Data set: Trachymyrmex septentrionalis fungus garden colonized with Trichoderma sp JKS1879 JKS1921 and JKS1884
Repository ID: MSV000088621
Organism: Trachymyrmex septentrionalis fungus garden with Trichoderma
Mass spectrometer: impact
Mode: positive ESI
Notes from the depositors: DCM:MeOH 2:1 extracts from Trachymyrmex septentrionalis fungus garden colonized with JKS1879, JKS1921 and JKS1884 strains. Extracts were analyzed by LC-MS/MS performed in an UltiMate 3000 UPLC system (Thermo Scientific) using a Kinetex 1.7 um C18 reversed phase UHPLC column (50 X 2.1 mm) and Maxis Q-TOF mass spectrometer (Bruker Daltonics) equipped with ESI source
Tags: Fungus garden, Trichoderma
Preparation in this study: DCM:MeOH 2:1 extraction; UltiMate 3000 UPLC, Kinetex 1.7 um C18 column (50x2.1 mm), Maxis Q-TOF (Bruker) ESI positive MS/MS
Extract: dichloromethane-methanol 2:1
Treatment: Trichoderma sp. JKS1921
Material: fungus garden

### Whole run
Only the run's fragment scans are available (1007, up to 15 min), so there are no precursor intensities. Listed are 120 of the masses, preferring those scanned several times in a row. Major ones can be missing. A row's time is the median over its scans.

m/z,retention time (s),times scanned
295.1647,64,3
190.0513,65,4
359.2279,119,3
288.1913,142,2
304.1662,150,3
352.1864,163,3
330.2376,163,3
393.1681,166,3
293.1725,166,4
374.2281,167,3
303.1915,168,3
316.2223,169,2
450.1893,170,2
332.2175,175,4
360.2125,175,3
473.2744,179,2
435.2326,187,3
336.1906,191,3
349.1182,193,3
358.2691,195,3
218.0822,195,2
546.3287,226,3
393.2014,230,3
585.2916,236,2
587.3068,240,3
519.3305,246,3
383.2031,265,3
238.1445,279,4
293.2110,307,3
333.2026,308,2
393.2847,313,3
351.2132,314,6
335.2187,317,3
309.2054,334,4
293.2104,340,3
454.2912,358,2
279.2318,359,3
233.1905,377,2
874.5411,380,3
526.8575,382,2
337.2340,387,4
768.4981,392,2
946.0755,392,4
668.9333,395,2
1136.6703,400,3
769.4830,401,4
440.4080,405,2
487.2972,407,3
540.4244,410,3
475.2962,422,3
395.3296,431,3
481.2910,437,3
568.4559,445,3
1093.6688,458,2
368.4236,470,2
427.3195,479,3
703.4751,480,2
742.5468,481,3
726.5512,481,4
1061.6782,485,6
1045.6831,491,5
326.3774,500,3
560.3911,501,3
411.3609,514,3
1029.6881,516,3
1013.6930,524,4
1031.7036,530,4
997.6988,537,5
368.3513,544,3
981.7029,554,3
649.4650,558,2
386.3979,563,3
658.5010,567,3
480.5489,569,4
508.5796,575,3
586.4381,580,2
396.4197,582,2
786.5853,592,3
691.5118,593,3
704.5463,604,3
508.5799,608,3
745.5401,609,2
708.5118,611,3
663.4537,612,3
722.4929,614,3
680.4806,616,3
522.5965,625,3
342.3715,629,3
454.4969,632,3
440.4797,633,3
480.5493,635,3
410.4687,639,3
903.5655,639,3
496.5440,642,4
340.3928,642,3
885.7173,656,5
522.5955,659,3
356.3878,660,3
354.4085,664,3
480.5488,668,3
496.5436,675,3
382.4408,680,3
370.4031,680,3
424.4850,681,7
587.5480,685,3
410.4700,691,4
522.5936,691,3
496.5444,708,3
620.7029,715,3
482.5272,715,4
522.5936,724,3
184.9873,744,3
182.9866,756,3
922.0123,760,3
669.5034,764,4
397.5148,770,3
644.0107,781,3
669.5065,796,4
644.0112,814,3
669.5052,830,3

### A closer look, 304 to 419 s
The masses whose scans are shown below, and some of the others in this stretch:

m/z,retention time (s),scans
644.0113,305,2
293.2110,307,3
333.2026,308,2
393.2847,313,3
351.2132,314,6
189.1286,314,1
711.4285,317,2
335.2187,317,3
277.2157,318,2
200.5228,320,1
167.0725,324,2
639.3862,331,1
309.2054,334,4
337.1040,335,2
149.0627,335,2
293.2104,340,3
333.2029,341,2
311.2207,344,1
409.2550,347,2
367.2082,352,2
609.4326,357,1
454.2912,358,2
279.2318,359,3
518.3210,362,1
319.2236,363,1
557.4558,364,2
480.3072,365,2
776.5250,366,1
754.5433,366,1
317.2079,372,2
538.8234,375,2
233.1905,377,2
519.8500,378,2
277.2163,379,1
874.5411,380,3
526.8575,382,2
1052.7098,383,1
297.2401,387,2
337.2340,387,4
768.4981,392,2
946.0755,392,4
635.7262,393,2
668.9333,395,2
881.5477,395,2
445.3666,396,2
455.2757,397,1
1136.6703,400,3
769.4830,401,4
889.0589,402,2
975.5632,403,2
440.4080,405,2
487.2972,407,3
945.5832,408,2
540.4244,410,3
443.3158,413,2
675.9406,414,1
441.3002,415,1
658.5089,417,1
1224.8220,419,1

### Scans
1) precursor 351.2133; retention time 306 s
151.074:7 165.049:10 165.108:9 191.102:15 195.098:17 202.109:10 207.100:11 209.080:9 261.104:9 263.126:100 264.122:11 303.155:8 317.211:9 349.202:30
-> Tentatively the lipid FA 18:2;O3 (C18H32O5, [M+Na]+). This scan alone may not settle the call.
Assigned peaks: 263.126 C13H20NaO4+; 209.080 C9H14NaO4+; 207.100 C10H16NaO3+; 151.074 C7H12NaO2+

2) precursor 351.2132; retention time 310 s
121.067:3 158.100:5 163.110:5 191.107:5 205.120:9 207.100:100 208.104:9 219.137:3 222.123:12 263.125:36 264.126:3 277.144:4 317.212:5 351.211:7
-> Tentatively the lipid FA 18:2;O3 (C18H32O5, [M+Na]+). This scan alone may not settle the call.
Assigned peaks: 263.125 C13H20NaO4+; 207.100 C10H16NaO3+; 205.120 C11H18NaO2+; 191.107 C12H15O2+; 163.110 C9H16NaO+

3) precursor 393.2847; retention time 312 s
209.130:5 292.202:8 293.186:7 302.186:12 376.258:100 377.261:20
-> Ion formula probably C21H37N4O3+. This ion alone may not settle the call.

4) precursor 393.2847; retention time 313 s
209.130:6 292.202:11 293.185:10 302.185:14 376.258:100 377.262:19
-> Ion formula probably C21H37N4O3+. This scan alone may not settle the call.

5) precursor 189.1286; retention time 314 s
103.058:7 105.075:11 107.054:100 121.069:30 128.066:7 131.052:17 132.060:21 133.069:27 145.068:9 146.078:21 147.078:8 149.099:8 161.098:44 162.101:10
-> Ion formula probably C13H17O+. This spectrum alone may not be enough to confirm it. Some main peaks are unassigned, so the spectrum may be mixed.

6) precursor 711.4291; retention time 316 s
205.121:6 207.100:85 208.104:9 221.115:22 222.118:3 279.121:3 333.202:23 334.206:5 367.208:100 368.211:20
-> Ion formula probably C36H64NaO12+.
Assigned peaks: 221.115 C11H18NaO3+; 207.100 C10H16NaO3+; 205.121 C11H18NaO2+

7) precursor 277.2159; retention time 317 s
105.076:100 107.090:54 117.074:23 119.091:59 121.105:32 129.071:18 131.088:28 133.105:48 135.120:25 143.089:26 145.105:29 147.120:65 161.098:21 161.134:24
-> Ion formula C18H29O2+; adduct and structure open. This scan alone may not settle the call. Some main peaks are unassigned, so the spectrum may be mixed.

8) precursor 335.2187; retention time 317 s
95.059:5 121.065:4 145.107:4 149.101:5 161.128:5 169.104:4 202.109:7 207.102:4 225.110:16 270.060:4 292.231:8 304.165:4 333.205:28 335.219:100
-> Ion formula probably C18H32NaO4+.

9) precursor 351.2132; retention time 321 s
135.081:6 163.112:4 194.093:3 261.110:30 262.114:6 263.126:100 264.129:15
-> Tentatively the lipid FA 18:2;O3 (C18H32O5, [M+Na]+). This scan alone may not settle the call.
Assigned peaks: 263.126 C13H20NaO4+; 163.112 C11H15O+; 135.081 C9H11O+

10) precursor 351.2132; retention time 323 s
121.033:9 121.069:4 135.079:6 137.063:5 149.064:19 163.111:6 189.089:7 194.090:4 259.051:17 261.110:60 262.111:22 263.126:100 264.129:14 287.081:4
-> Ion formula probably C18H32NaO5+. This scan alone may not settle the call. Some main peaks are unassigned, so the spectrum may be mixed.

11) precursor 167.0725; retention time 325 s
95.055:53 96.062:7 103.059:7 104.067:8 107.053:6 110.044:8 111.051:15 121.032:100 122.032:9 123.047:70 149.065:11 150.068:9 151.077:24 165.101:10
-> Mass differences fit C2H6O to 121.032.

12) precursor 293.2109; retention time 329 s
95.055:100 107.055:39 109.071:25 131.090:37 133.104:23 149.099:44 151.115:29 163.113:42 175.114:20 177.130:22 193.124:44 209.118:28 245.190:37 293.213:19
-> Ion formula probably C18H29O3+. This scan alone may not settle the call. Some main peaks are unassigned, so the spectrum may be mixed.

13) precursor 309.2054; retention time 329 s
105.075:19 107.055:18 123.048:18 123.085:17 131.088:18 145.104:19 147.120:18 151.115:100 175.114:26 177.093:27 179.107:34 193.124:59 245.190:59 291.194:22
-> Ion formula C18H29O4+; adduct and structure open. This scan alone may not settle the call. Some main peaks are unassigned, so the spectrum may be mixed.

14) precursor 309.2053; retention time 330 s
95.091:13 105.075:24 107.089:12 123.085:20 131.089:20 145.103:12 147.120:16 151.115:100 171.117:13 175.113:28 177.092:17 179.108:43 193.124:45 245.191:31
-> Ion formula C18H29O4+; adduct and structure open. Some main peaks are unassigned, so the spectrum may be mixed.

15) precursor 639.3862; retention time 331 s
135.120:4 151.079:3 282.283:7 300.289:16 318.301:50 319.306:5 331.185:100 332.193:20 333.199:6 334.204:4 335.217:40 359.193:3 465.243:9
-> Ion formula C36H56NaO8+; adduct and structure open. This scan alone may not settle the call.

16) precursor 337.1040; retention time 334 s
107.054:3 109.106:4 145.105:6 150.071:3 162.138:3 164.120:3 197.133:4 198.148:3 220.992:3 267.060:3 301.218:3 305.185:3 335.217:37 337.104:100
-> Ion formula C18H18NaO5+; adduct and structure open. This ion alone may not settle the call.

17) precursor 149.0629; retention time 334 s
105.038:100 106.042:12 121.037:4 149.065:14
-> Ion C6H13O2S+, likely [M+H]+ of C6H12O2S; structure open. This scan alone may not settle the call.
Assigned peaks: 149.065 precursor; 105.038 C4H9OS+

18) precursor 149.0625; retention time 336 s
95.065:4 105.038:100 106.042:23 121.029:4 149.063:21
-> Ion formula probably C6H13O2S+. This scan alone may not settle the call.
Assigned peaks: 149.063 precursor; 105.038 C4H9OS+

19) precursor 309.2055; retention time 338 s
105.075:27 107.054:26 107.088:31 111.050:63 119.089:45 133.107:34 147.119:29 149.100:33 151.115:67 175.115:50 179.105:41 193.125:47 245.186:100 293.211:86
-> Ion formula C18H29O4+; adduct and structure open. This scan alone may not settle the call. Some main peaks are unassigned, so the spectrum may be mixed.

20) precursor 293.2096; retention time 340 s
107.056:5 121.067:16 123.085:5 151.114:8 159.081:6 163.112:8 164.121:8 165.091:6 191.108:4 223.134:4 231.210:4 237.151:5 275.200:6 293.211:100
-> Ion formula probably C18H29O3+.

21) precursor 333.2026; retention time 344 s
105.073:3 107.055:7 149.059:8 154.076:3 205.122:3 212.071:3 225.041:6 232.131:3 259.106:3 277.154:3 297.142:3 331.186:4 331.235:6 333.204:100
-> Ion formula probably C18H30NaO4+. This ion alone may not settle the call.

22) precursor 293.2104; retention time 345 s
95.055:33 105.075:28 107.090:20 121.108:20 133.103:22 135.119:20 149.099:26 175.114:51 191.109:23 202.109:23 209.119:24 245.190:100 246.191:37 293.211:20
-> Ion formula probably C18H29O3+. Some main peaks are unassigned, so the spectrum may be mixed.

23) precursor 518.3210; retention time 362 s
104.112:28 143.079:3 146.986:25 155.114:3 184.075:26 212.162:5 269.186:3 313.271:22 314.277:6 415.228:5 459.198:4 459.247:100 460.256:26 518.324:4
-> Ion formula C24H50NNaO7P+; adduct and structure open. This scan alone may not settle the call.

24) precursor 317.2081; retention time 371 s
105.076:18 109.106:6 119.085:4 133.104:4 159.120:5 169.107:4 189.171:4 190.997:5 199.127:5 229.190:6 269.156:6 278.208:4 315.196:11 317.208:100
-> Ion formula C18H30NaO3+; adduct and structure open. This ion alone may not settle the call.

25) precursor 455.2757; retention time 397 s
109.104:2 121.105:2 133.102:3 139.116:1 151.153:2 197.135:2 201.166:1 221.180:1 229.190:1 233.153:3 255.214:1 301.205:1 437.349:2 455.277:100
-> Fragments with one fitting formula: 133.102 C10H13+.

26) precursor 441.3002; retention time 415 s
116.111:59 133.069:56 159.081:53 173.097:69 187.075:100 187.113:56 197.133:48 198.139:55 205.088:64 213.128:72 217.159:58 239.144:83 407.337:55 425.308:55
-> Ion formula probably C28H41O4+.

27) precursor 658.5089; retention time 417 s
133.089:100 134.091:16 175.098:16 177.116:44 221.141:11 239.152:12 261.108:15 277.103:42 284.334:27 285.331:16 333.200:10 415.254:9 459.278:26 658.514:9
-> Ion formula probably C33H72NO11+.
Assigned peaks: 658.514 precursor; 415.254 C18H39O10+; 284.334 C19H42N+; 239.152 C13H21NO3+•; 221.141 C10H21O5+; 177.116 C11H15NO+•; 175.098 C8H15O4+

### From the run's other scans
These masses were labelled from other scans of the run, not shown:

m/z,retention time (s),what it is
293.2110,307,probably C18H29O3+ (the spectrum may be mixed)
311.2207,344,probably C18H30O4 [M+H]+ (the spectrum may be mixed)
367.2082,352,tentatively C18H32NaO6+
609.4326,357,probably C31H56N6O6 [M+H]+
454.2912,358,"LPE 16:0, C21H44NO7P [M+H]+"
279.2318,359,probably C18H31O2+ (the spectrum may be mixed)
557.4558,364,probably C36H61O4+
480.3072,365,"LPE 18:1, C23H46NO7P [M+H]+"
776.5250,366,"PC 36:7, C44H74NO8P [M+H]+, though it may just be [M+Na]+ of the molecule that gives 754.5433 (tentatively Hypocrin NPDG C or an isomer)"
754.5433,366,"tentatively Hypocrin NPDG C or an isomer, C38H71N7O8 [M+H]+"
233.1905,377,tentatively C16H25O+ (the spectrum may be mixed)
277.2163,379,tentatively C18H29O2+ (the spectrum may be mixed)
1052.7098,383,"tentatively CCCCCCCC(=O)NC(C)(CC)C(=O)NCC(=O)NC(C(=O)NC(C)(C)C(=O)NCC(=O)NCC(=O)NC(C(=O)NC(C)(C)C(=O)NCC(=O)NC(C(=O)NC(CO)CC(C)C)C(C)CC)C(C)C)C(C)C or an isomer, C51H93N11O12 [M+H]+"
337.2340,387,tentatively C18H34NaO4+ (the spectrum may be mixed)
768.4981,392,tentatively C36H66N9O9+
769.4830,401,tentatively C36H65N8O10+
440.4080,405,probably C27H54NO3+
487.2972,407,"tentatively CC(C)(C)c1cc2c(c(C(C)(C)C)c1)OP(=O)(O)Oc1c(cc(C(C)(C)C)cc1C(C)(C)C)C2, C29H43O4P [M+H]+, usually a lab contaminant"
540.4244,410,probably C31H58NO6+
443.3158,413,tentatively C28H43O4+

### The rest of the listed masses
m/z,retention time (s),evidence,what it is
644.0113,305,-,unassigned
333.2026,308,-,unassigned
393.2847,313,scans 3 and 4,tentatively C21H37N4O3+
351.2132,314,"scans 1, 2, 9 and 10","tentatively FA 18:2;O3, C18H32O5 [M+Na]+"
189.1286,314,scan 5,tentatively C13H17O+ (the spectrum may be mixed)
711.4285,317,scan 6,tentatively C36H64NaO12+
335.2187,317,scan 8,tentatively C18H32NaO4+
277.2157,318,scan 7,probably C18H29O2+ (the spectrum may be mixed)
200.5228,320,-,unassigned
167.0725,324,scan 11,unassigned
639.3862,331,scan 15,probably C36H56NaO8+
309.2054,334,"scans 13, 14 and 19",probably C18H29O4+ (the spectrum may be mixed)
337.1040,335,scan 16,probably C18H18NaO5+
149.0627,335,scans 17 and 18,probably C6H12O2S [M+H]+
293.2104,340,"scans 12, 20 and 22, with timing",probably [M+H-H2O]+ of the molecule that gives 311.2207 (C18H30O4)
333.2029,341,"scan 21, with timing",probably [M+Na]+ of the molecule that gives 311.2207 (C18H30O4)
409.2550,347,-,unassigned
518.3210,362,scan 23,probably C24H50NNaO7P+
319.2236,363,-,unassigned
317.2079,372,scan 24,probably C18H30NaO3+
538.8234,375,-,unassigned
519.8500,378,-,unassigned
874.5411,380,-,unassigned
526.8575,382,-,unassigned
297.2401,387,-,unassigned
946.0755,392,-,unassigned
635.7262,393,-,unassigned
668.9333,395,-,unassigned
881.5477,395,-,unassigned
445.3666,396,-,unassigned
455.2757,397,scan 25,unassigned
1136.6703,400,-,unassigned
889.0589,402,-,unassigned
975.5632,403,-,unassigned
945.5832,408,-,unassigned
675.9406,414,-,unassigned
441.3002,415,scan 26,tentatively C28H41O4+
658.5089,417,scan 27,tentatively C33H72NO11+
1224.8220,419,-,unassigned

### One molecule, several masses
- At 344 s, 3 masses probably come from one molecule, C18H30O4: 311.2207 [M+H]+, 333.2029 [M+Na]+ and 293.2104 [M+H-H2O]+.